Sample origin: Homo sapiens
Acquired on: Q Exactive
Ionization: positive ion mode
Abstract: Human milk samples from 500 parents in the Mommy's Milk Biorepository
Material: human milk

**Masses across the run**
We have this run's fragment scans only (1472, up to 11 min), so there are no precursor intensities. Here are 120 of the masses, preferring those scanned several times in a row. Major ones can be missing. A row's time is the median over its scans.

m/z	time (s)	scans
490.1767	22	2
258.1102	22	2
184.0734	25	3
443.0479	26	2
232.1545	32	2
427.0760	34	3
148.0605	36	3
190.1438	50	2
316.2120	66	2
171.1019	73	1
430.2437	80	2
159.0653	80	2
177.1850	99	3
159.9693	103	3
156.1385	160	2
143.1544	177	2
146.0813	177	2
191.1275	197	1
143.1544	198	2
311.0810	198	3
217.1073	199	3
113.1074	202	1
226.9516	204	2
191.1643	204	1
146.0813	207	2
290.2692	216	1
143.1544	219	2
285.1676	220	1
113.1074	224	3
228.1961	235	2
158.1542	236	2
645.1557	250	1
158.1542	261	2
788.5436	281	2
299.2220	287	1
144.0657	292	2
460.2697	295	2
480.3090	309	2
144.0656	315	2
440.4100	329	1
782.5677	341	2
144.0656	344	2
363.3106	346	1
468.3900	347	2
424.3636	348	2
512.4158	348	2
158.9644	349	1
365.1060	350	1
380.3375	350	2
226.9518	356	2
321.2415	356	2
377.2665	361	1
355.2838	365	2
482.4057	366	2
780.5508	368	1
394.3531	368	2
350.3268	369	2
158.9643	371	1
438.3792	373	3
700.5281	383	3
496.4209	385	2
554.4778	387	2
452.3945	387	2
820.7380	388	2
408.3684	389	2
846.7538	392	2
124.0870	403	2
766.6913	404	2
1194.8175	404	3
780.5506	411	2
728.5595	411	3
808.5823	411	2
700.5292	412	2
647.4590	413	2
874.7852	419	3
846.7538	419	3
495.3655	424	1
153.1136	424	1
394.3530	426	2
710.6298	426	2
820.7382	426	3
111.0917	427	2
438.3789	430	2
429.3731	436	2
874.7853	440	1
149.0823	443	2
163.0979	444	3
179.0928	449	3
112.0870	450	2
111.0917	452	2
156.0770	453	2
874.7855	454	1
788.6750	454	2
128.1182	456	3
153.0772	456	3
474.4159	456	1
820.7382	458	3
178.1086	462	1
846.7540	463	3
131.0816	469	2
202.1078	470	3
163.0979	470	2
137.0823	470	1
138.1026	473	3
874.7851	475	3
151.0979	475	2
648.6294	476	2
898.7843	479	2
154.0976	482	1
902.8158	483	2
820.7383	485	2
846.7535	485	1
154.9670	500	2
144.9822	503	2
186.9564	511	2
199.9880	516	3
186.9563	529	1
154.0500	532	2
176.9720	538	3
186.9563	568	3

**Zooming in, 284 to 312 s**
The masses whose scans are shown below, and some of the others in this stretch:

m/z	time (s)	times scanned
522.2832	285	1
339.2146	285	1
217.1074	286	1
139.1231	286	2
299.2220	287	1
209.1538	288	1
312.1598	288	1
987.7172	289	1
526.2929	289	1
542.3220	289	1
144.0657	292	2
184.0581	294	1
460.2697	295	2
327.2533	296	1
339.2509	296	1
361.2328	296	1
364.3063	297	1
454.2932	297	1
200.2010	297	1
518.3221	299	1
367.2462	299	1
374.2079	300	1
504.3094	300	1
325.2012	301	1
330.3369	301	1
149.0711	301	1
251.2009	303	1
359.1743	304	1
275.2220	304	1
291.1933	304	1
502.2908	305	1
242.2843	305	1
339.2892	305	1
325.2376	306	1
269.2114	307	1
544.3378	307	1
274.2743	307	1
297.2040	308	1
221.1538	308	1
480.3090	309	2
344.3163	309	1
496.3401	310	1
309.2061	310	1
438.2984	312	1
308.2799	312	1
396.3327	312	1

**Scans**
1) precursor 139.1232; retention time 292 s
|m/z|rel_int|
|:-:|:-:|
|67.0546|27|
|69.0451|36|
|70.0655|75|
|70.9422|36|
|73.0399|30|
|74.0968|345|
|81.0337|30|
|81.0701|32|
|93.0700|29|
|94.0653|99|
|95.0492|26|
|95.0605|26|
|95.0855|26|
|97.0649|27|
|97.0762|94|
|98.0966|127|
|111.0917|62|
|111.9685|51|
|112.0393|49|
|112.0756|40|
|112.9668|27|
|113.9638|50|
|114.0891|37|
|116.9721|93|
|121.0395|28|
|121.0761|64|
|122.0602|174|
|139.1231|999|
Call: Best ion formula, uncertain: C8H15N2+.
Annotated peaks: 139.1231: C8H15N2+ (precursor) | 111.0917: C6H11N2+ (C2H4 lost) | 98.0966: C6H12N+ (C2H3N lost) | 97.0762: C5H9N2+ (C3H6 lost) | 95.0855: C7H11+ (CH4N2 lost) | 95.0605: C5H7N2+ (C3H8 lost) | 94.0653: C6H8N+ (C2H7N lost) | 93.0700: C7H9+ (CH6N2 lost) | 81.0701: C6H9+ (C2H6N2 lost) | 74.0968: C4H12N+ (C4H3N lost) | 70.0655: C4H8N+ (C4H7N lost) | 69.0451: C3H5N2+ (C5H10 lost) | 67.0546: C5H7+ (C3H8N2 lost)

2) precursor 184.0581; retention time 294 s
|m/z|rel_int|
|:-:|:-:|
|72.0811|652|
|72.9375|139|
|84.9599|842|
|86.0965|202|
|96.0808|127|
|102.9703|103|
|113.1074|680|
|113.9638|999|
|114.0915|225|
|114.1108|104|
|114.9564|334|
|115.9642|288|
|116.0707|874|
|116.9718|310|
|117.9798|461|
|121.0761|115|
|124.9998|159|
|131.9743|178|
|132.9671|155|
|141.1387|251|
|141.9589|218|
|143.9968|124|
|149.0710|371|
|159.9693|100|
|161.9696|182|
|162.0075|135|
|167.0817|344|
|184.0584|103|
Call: Best ion formula, uncertain: C6H11NNaO4+. Much of the strong signal is not assigned to this ion.

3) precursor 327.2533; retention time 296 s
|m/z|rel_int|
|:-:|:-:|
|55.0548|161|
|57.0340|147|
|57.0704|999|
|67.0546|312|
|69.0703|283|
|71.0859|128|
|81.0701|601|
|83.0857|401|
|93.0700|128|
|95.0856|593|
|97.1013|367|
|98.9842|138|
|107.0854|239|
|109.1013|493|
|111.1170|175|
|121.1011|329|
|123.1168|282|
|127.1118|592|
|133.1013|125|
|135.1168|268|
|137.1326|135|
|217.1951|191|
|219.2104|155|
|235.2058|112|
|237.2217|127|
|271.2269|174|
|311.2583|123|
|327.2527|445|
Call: A weak lead: MG 16:1;O, C19H36O5, [M+H-H2O]+.
Annotated peaks: 327.2527: C19H35O4+ (precursor) | 271.2269: C16H31O3+ (C3H4O lost) | 237.2217: C16H29O+ (C3H6O3 lost) | 235.2058: C16H27O+ (C3H8O3 lost) | 219.2104: C16H27+ (C3H8O4 lost) | 217.1951: C16H25+ | 137.1326: C10H17+ (C9H18O4 lost) | 135.1168: C10H15+ (C9H20O4 lost) | 133.1013: C10H13+ | 127.1118: C8H15O+ | 123.1168: C9H15+ | 121.1011: C9H13+ | 111.1170: C8H15+ | 109.1013: C8H13+ | 107.0854: C8H11+ | 97.1013: C7H13+ | 95.0856: C7H11+ | 93.0700: C7H9+ | 83.0857: C6H11+ | 81.0701: C6H9+ | 71.0859: C5H11+ | 69.0703: C5H9+ | 67.0546: C5H7+ | 57.0704: C4H9+ | 57.0340: C3H5O+ | 55.0548: C4H7+

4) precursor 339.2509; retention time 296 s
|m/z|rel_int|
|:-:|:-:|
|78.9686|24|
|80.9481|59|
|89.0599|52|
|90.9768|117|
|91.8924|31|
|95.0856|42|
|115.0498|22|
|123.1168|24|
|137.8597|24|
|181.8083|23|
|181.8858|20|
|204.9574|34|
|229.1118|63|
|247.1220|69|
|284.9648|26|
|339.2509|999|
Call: Composition C18H36NaO4+; not identified further. This ion alone may not settle the call.

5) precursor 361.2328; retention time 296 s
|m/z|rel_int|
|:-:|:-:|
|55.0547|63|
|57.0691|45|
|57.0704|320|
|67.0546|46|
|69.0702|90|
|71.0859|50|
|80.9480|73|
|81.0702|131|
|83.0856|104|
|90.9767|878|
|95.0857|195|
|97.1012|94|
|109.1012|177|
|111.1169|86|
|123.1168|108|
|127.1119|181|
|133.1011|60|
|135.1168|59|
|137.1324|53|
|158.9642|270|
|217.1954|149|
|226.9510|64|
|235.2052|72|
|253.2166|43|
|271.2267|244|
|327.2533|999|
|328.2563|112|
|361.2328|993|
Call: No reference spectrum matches. No formula scored well. By mass alone: 137.1324 C10H17+, 135.1168 C10H15+, 133.1011 C10H13+, 127.1119 C8H15O+, 123.1168 C9H15+, 111.1169 C8H15+, 109.1012 C8H13+, 97.1012 C7H13+, 95.0857 C7H11+, 83.0856 C6H11+, 81.0702 C6H9+, 69.0702 C5H9+, 55.0547 C4H7+.

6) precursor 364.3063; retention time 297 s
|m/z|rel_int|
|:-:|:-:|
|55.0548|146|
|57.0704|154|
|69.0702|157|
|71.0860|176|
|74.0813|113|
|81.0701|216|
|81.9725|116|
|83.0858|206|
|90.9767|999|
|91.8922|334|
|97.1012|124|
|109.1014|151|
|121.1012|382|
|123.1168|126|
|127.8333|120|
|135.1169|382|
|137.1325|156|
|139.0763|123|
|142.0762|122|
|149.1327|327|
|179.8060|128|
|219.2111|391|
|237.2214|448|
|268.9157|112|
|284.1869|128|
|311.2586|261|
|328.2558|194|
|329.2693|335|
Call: Best ion formula, uncertain: C19H42NO5+. This scan alone may not settle the call.
Annotated peaks: 329.2693: C19H37O4+ (H2O + NH3 lost) | 311.2586: C19H35O3+ (2 H2O + NH3 lost) | 237.2214: C16H29O+ | 219.2111: C16H27+ | 149.1327: C11H17+ | 139.0763: C8H11O2+ | 137.1325: C10H17+ | 135.1169: C10H15+ | 123.1168: C9H15+ | 121.1012: C9H13+ | 109.1014: C8H13+ | 97.1012: C7H13+ | 83.0858: C6H11+ | 81.0701: C6H9+ | 71.0860: C5H11+ | 69.0702: C5H9+ | 57.0704: C4H9+ | 55.0548: C4H7+

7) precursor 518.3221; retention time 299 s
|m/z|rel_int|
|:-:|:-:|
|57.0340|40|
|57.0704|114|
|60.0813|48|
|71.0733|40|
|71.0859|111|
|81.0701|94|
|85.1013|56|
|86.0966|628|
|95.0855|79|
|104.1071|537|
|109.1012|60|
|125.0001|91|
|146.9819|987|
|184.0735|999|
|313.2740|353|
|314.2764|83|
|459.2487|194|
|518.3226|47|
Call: Composition C24H50NNaO7P+; not identified further.
Annotated peaks: 518.3226: C24H50NNaO7P+ (precursor) | 459.2487: C21H41NaO7P+ (C3H9N lost) | 313.2740: C19H37O3+ | 146.9819: C2H5NaO4P+ | 109.1012: C8H13+ | 104.1071: C5H14NO+ | 95.0855: C7H11+ | 86.0966: C5H12N+ | 85.1013: C6H13+ | 81.0701: C6H9+ | 71.0859: C5H11+ | 60.0813: C3H10N+ | 57.0704: C4H9+ | 57.0340: C3H5O+

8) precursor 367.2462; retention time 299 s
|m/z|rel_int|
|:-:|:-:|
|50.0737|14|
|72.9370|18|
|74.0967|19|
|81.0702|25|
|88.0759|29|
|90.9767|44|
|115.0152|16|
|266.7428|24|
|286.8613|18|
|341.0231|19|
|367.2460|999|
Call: Best ion formula, uncertain: C19H36NaO5+. This ion alone may not settle the call.

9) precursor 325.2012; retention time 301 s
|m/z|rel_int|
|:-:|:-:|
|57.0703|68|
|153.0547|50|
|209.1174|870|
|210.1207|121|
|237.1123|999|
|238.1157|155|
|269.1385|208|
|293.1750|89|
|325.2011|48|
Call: C18H29O5+; most likely C18H28O5 as [M+H]+. No structure assigned.
Annotated peaks: 325.2011: C18H29O5+ (precursor) | 293.1750: C17H25O4+ (CH4O lost) | 269.1385: C14H21O5+ (C4H8 lost) | 237.1123: C13H17O4+ (C5H12O lost) | 209.1174: C12H17O3+ (C6H12O2 lost) | 153.0547: C8H9O3+ (C10H20O2 lost) | 57.0703: C4H9+

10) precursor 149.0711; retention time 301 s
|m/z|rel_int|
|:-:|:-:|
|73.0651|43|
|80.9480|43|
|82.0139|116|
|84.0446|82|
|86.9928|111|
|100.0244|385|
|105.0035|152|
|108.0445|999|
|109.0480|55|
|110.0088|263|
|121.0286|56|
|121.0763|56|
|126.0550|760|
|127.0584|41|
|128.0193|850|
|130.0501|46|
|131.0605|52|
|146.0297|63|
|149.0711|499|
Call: Best ion formula, uncertain: C8H9N2O+. Much of the strong signal is not assigned to this ion.

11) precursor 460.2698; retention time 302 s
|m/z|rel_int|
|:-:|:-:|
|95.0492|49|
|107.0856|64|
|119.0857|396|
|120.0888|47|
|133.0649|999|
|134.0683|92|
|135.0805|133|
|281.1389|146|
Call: Best ion formula, uncertain: C26H38NO6+.
Annotated peaks: 281.1389: C15H21O5+ (C11H17NO lost) | 135.0805: C9H11O+ | 133.0649: C9H9O+ | 119.0857: C9H11+ | 107.0856: C8H11+ | 95.0492: C6H7O+

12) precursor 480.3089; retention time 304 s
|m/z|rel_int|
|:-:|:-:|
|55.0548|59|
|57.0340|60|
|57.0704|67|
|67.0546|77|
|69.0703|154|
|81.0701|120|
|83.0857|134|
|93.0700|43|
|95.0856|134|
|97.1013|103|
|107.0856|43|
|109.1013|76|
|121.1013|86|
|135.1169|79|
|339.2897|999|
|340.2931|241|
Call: Level 3: LPE 18:1 | C23H46NO7P | [M+H]+. Double-bond position and branching are not determined.
Annotated peaks: 339.2897: C21H39O3+ (C2H8NO4P lost) | 135.1169: C10H15+ | 121.1013: C9H13+ | 109.1013: C8H13+ | 107.0856: C8H11+ | 97.1013: C7H13+ | 95.0856: C7H11+ | 93.0700: C7H9+ | 83.0857: C6H11+ | 81.0701: C6H9+ | 69.0703: C5H9+ | 67.0546: C5H7+ | 57.0704: C4H9+ | 57.0340: C3H5O+ | 55.0548: C4H7+

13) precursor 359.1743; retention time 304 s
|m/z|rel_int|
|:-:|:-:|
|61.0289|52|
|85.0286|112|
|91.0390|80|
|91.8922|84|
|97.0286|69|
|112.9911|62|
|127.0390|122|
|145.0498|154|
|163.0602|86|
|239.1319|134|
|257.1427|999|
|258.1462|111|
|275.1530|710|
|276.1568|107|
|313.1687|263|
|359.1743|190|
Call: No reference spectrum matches. Formula candidates: C14H33O6P2+ 0.11. Mass differences fit CH2O2 to 313.1687. By mass alone: 145.0498 C6H9O4+, 127.0390 C6H7O3+, 97.0286 C5H5O2+, 91.0390 C3H7O3+, 85.0286 C4H5O2+, 61.0289 C2H5O2+.

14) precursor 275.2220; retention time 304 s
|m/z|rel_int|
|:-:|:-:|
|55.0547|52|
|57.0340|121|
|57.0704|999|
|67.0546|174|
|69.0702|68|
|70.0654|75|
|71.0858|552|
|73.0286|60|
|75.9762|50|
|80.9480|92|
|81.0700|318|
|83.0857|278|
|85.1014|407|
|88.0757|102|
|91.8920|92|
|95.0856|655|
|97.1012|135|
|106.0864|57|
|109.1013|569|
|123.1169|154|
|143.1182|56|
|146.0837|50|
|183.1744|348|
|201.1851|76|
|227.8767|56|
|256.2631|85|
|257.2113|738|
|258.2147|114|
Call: Lipid MG 12:0 (C15H30O4, [M+H]+); chains and positions are not fixed.
Annotated peaks: 257.2113: C15H29O3+ (H2O lost) | 201.1851: C12H25O2+ (C3H6O2 lost) | 183.1744: C12H23O+ (C3H8O3 lost) | 123.1169: C9H15+ | 109.1013: C8H13+ | 97.1012: C7H13+ (C8H18O4 lost) | 95.0856: C7H11+ | 85.1014: C6H13+ (C9H18O4 lost) | 83.0857: C6H11+ (C9H20O4 lost) | 81.0700: C6H9+ | 73.0286: C3H5O2+ | 71.0858: C5H11+ | 69.0702: C5H9+ | 67.0546: C5H7+ | 57.0704: C4H9+ | 57.0340: C3H5O+ | 55.0547: C4H7+

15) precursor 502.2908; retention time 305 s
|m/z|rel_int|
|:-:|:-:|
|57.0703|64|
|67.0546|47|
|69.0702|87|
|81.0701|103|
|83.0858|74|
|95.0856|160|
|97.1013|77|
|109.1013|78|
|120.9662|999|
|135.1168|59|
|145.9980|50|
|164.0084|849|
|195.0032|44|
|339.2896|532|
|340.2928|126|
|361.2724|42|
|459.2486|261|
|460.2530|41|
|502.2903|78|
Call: Appears at about the same time as scan 12, and the two masses fit one molecule, C23H46NO7P, as [M+H]+ there and [M+Na]+ here. That would make the ion C23H46NNaO7P+.
Annotated peaks: 502.2903: C23H46NNaO7P+ (precursor) | 459.2486: C21H41NaO7P+ (C2H5N lost) | 361.2724: C21H38NaO3+ (C2H8NO4P lost) | 339.2896: C21H39O3+ (C2H7NNaO4P lost) | 195.0032: C3H9NaO6P+ | 164.0084: C2H8NNaO4P+ | 145.9980: C2H6NNaO3P+ | 135.1168: C10H15+ | 109.1013: C8H13+ | 97.1013: C7H13+ | 95.0856: C7H11+ | 83.0858: C6H11+ | 81.0701: C6H9+ | 69.0702: C5H9+ | 67.0546: C5H7+ | 57.0703: C4H9+

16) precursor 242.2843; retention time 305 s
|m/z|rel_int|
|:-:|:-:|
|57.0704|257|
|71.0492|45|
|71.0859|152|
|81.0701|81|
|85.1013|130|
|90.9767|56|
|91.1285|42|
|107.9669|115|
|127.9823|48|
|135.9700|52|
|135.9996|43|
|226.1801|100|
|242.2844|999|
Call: Composition C16H36N+; not identified further.

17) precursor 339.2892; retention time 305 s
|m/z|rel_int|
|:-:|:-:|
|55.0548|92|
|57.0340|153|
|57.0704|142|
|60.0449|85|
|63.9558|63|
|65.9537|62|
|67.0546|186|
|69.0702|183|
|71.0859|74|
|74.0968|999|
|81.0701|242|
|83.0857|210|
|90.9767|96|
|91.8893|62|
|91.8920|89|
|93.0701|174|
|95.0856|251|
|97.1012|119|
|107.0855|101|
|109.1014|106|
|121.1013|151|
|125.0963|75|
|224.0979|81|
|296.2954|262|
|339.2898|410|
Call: Best ion formula, uncertain: C21H39O3+.
Annotated peaks: 339.2898: C21H39O3+ (precursor) | 125.0963: C8H13O+ | 121.1013: C9H13+ | 109.1014: C8H13+ | 107.0855: C8H11+ | 97.1012: C7H13+ | 95.0856: C7H11+ | 93.0701: C7H9+ | 83.0857: C6H11+ | 81.0701: C6H9+ | 71.0859: C5H11+ | 69.0702: C5H9+ | 67.0546: C5H7+ | 57.0704: C4H9+ | 57.0340: C3H5O+ | 55.0548: C4H7+

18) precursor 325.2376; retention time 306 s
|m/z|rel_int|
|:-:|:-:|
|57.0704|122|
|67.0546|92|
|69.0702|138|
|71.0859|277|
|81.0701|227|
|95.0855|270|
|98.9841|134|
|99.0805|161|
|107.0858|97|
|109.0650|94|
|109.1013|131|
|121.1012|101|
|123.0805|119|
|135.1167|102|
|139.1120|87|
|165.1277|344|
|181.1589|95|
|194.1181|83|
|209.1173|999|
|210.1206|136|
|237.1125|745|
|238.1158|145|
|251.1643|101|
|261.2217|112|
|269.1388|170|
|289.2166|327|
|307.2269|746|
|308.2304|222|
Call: C19H33O4+; most likely C19H32O4 as [M+H]+. No structure assigned.
Annotated peaks: 307.2269: C19H31O3+ (H2O lost) | 289.2166: C19H29O2+ (2 H2O lost) | 261.2217: C18H29O+ (CH2O2 + H2O lost) | 251.1643: C15H23O3+ (C4H10O lost) | 209.1173: C12H17O3+ (C7H16O lost) | 181.1589: C12H21O+ (C7H12O3 lost) | 165.1277: C11H17O+ (C8H16O3 lost) | 139.1120: C9H15O+ (C10H18O3 lost) | 135.1167: C10H15+ (C9H18O4 lost) | 123.0805: C8H11O+ | 121.1012: C9H13+ | 109.1013: C8H13+ | 109.0650: C7H9O+ | 107.0858: C8H11+ | 99.0805: C6H11O+ | 95.0855: C7H11+ | 81.0701: C6H9+ | 71.0859: C5H11+ | 69.0702: C5H9+ | 67.0546: C5H7+ | 57.0704: C4H9+

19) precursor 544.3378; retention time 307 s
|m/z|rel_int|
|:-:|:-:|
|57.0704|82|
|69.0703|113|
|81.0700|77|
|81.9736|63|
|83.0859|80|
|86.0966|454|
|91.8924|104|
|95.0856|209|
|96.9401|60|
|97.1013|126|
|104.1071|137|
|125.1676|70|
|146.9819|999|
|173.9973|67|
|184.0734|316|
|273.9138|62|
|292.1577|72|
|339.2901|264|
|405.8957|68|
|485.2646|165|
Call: Likely the lipid LPC 18:1 (C26H52NO7P, [M+Na]+).
Annotated peaks: 485.2646: C23H43NaO7P+ (C3H9N lost) | 339.2901: C21H39O3+ | 146.9819: C2H5NaO4P+ | 104.1071: C5H14NO+ | 97.1013: C7H13+ | 95.0856: C7H11+ | 86.0966: C5H12N+ | 83.0859: C6H11+ | 81.0700: C6H9+ | 69.0703: C5H9+ | 57.0704: C4H9+

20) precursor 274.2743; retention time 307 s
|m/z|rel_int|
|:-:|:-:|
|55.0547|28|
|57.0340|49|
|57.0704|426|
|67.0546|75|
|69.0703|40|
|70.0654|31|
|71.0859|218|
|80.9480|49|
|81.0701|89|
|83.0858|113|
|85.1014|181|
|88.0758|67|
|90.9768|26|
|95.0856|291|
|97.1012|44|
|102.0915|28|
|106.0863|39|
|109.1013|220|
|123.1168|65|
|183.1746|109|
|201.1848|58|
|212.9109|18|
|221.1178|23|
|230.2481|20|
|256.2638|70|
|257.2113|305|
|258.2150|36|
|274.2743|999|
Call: A weak lead: FA 16:0, C16H32O2, [M+NH4]+.
Annotated peaks: 274.2743: C16H36NO2+ (precursor) | 256.2638: C16H34NO+ (H2O lost) | 230.2481: C14H32NO+ (C2H4O lost) | 201.1848: C12H25O2+ (C4H11N lost) | 123.1168: C9H15+ | 109.1013: C8H13+ | 97.1012: C7H13+ | 95.0856: C7H11+ | 85.1014: C6H13+ (C10H23NO2 lost) | 83.0858: C6H11+ | 81.0701: C6H9+ | 71.0859: C5H11+ | 69.0703: C5H9+ | 67.0546: C5H7+ | 57.0704: C4H9+ | 57.0340: C3H5O+ | 55.0547: C4H7+

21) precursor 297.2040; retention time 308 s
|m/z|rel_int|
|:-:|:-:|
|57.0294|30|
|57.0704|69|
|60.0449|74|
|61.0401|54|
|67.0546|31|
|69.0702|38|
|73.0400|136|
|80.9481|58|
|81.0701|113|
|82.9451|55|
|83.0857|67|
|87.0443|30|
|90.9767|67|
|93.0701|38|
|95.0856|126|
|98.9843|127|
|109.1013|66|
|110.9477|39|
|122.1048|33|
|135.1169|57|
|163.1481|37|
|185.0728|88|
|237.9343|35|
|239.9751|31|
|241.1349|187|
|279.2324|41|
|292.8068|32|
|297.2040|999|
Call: Comes out with scan 14, and together they fit one molecule, C15H30O4, as [M+H]+ there and [M+Na]+ here. The ion is then C15H30NaO4+.

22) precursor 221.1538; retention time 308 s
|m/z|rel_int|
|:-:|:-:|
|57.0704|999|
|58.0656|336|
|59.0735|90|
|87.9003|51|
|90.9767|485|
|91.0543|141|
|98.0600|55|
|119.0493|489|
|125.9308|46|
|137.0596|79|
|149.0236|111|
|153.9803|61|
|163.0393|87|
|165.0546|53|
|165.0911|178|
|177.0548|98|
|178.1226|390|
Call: [M+H]+ of C14H20O2, probably 2,6-Di-tert-butyl-1,4-benzoquinone, CC(C)(C)C1=CC(=O)C=C(C(C)(C)C)C1=O.
Possible structures for C14H20O2 [M+H]+ (probability): 0.81 2,6-Di-tert-butyl-1,4-benzoquinone, CC(C)(C)C1=CC(=O)C=C(C(C)(C)C)C1=O | 0.07 CC(C)(C)C1=CC(=O)C(C(C)(C)C)=CC1=O | 0.12 other
Annotated peaks: 165.0911: C10H13O2+ (C4H8 lost) | 137.0596: C8H9O2+ (C6H12 lost) | 119.0493: C8H7O+ (C6H14O lost) | 91.0543: C7H7+ (C7H14O2 lost) | 57.0704: C4H9+ (C10H12O2 lost)

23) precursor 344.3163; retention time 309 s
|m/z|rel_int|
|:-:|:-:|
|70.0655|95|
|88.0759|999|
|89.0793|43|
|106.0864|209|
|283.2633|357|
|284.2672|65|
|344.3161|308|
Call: [M+H]+ of C20H41NO3; a weak lead is N,N-bis(2-hydroxyethyl)hexadecanamide, CCCCCCCCCCCCCCCC(=O)N(CCO)CCO or something close to it.
Annotated peaks: 344.3161: C20H42NO3+ (precursor) | 283.2633: C18H35O2+ (C2H7NO lost) | 106.0864: C4H12NO2+ | 88.0759: C4H10NO+ | 70.0655: C4H8N+

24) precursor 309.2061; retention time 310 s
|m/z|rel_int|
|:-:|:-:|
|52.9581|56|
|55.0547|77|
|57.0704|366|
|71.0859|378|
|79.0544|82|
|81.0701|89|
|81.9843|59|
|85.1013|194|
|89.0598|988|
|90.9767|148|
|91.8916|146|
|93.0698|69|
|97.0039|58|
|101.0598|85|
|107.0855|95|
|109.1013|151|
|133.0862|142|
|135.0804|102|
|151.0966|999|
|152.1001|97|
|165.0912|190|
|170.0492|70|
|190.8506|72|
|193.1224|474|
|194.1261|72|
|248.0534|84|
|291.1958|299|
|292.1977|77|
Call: Composition C18H29O4+; not identified further.
Annotated peaks: 291.1958: C18H27O3+ (H2O lost) | 193.1224: C12H17O2+ (C6H12O2 lost) | 165.0912: C10H13O2+ (C8H16O2 lost) | 151.0966: C6H15O4+ (C12H14 lost) | 135.0804: C9H11O+ (C9H18O3 lost) | 109.1013: C8H13+ | 107.0855: C8H11+ | 101.0598: C5H9O2+ | 93.0698: C7H9+ | 85.1013: C6H13+ | 81.0701: C6H9+ | 79.0544: C6H7+ | 71.0859: C5H11+ | 57.0704: C4H9+ | 55.0547: C4H7+

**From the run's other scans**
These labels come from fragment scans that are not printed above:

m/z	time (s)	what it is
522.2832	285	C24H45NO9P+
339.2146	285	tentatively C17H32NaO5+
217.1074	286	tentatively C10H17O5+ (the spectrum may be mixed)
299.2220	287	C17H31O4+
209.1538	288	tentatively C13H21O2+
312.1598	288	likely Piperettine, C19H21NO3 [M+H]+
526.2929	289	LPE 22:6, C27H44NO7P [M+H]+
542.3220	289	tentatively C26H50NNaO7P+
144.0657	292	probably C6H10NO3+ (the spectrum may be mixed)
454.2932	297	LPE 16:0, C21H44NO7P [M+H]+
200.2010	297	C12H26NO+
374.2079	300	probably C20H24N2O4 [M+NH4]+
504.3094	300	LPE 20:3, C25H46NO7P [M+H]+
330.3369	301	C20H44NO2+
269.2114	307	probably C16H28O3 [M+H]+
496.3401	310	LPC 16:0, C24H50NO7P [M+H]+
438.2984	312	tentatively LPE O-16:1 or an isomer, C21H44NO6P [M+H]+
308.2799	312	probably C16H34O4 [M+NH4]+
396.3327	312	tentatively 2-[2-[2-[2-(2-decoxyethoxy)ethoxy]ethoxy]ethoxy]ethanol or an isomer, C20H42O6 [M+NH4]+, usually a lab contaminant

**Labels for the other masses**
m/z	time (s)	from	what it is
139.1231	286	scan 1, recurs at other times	tentatively C8H15N2+ (perhaps background, or a peak's tail)
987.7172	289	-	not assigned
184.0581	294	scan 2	tentatively C6H11NNaO4+ (the spectrum may be mixed)
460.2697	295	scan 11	tentatively C26H38NO6+
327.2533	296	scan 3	tentatively MG 16:1;O, C19H36O5 [M+H-H2O]+
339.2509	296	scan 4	probably C18H36NaO4+
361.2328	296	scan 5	not assigned
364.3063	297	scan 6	tentatively C19H42NO5+
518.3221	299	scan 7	C24H50NNaO7P+
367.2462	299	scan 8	tentatively C19H36NaO5+
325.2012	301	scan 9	probably C18H28O5 [M+H]+
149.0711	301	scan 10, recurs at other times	tentatively C8H9N2O+ (the spectrum may be mixed) (perhaps background, or a peak's tail)
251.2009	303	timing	probably [M+H-H2O]+ of the molecule that gives 269.2114 (C16H28O3)
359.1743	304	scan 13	not assigned
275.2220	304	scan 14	MG 12:0, C15H30O4 [M+H]+
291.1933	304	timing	probably [M+Na]+ of the molecule that gives 269.2114 (C16H28O3)
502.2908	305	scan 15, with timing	probably [M+Na]+ of the molecule that gives 480.3090 (LPE 18:1)
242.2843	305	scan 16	probably C16H36N+
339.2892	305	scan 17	tentatively C21H39O3+
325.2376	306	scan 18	probably C19H32O4 [M+H]+
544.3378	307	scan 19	likely LPC 18:1, C26H52NO7P [M+Na]+
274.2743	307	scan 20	tentatively FA 16:0, C16H32O2 [M+NH4]+
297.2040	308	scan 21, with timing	probably [M+Na]+ of the molecule that gives 275.2220 (MG 12:0)
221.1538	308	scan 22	likely 2,6-Di-tert-butyl-1,4-benzoquinone, C14H20O2 [M+H]+, usually a lab contaminant
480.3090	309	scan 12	LPE 18:1, C23H46NO7P [M+H]+
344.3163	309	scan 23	tentatively N,N-bis(2-hydroxyethyl)hexadecanamide or an isomer, C20H41NO3 [M+H]+, usually a lab contaminant
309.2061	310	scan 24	C18H29O4+

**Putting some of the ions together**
- At 304 s, 2 masses probably come from one molecule, MG 12:0 (C15H30O4): 275.2220 [M+H]+ and 297.2040 [M+Na]+.
- At 307 s, 3 masses probably come from one molecule, C16H28O3: 269.2114 [M+H]+, 291.1933 [M+Na]+ and 251.2009 [M+H-H2O]+.
- At 309 s, 2 masses probably come from one molecule, LPE 18:1 (C23H46NO7P): 480.3090 [M+H]+ and 502.2908 [M+Na]+.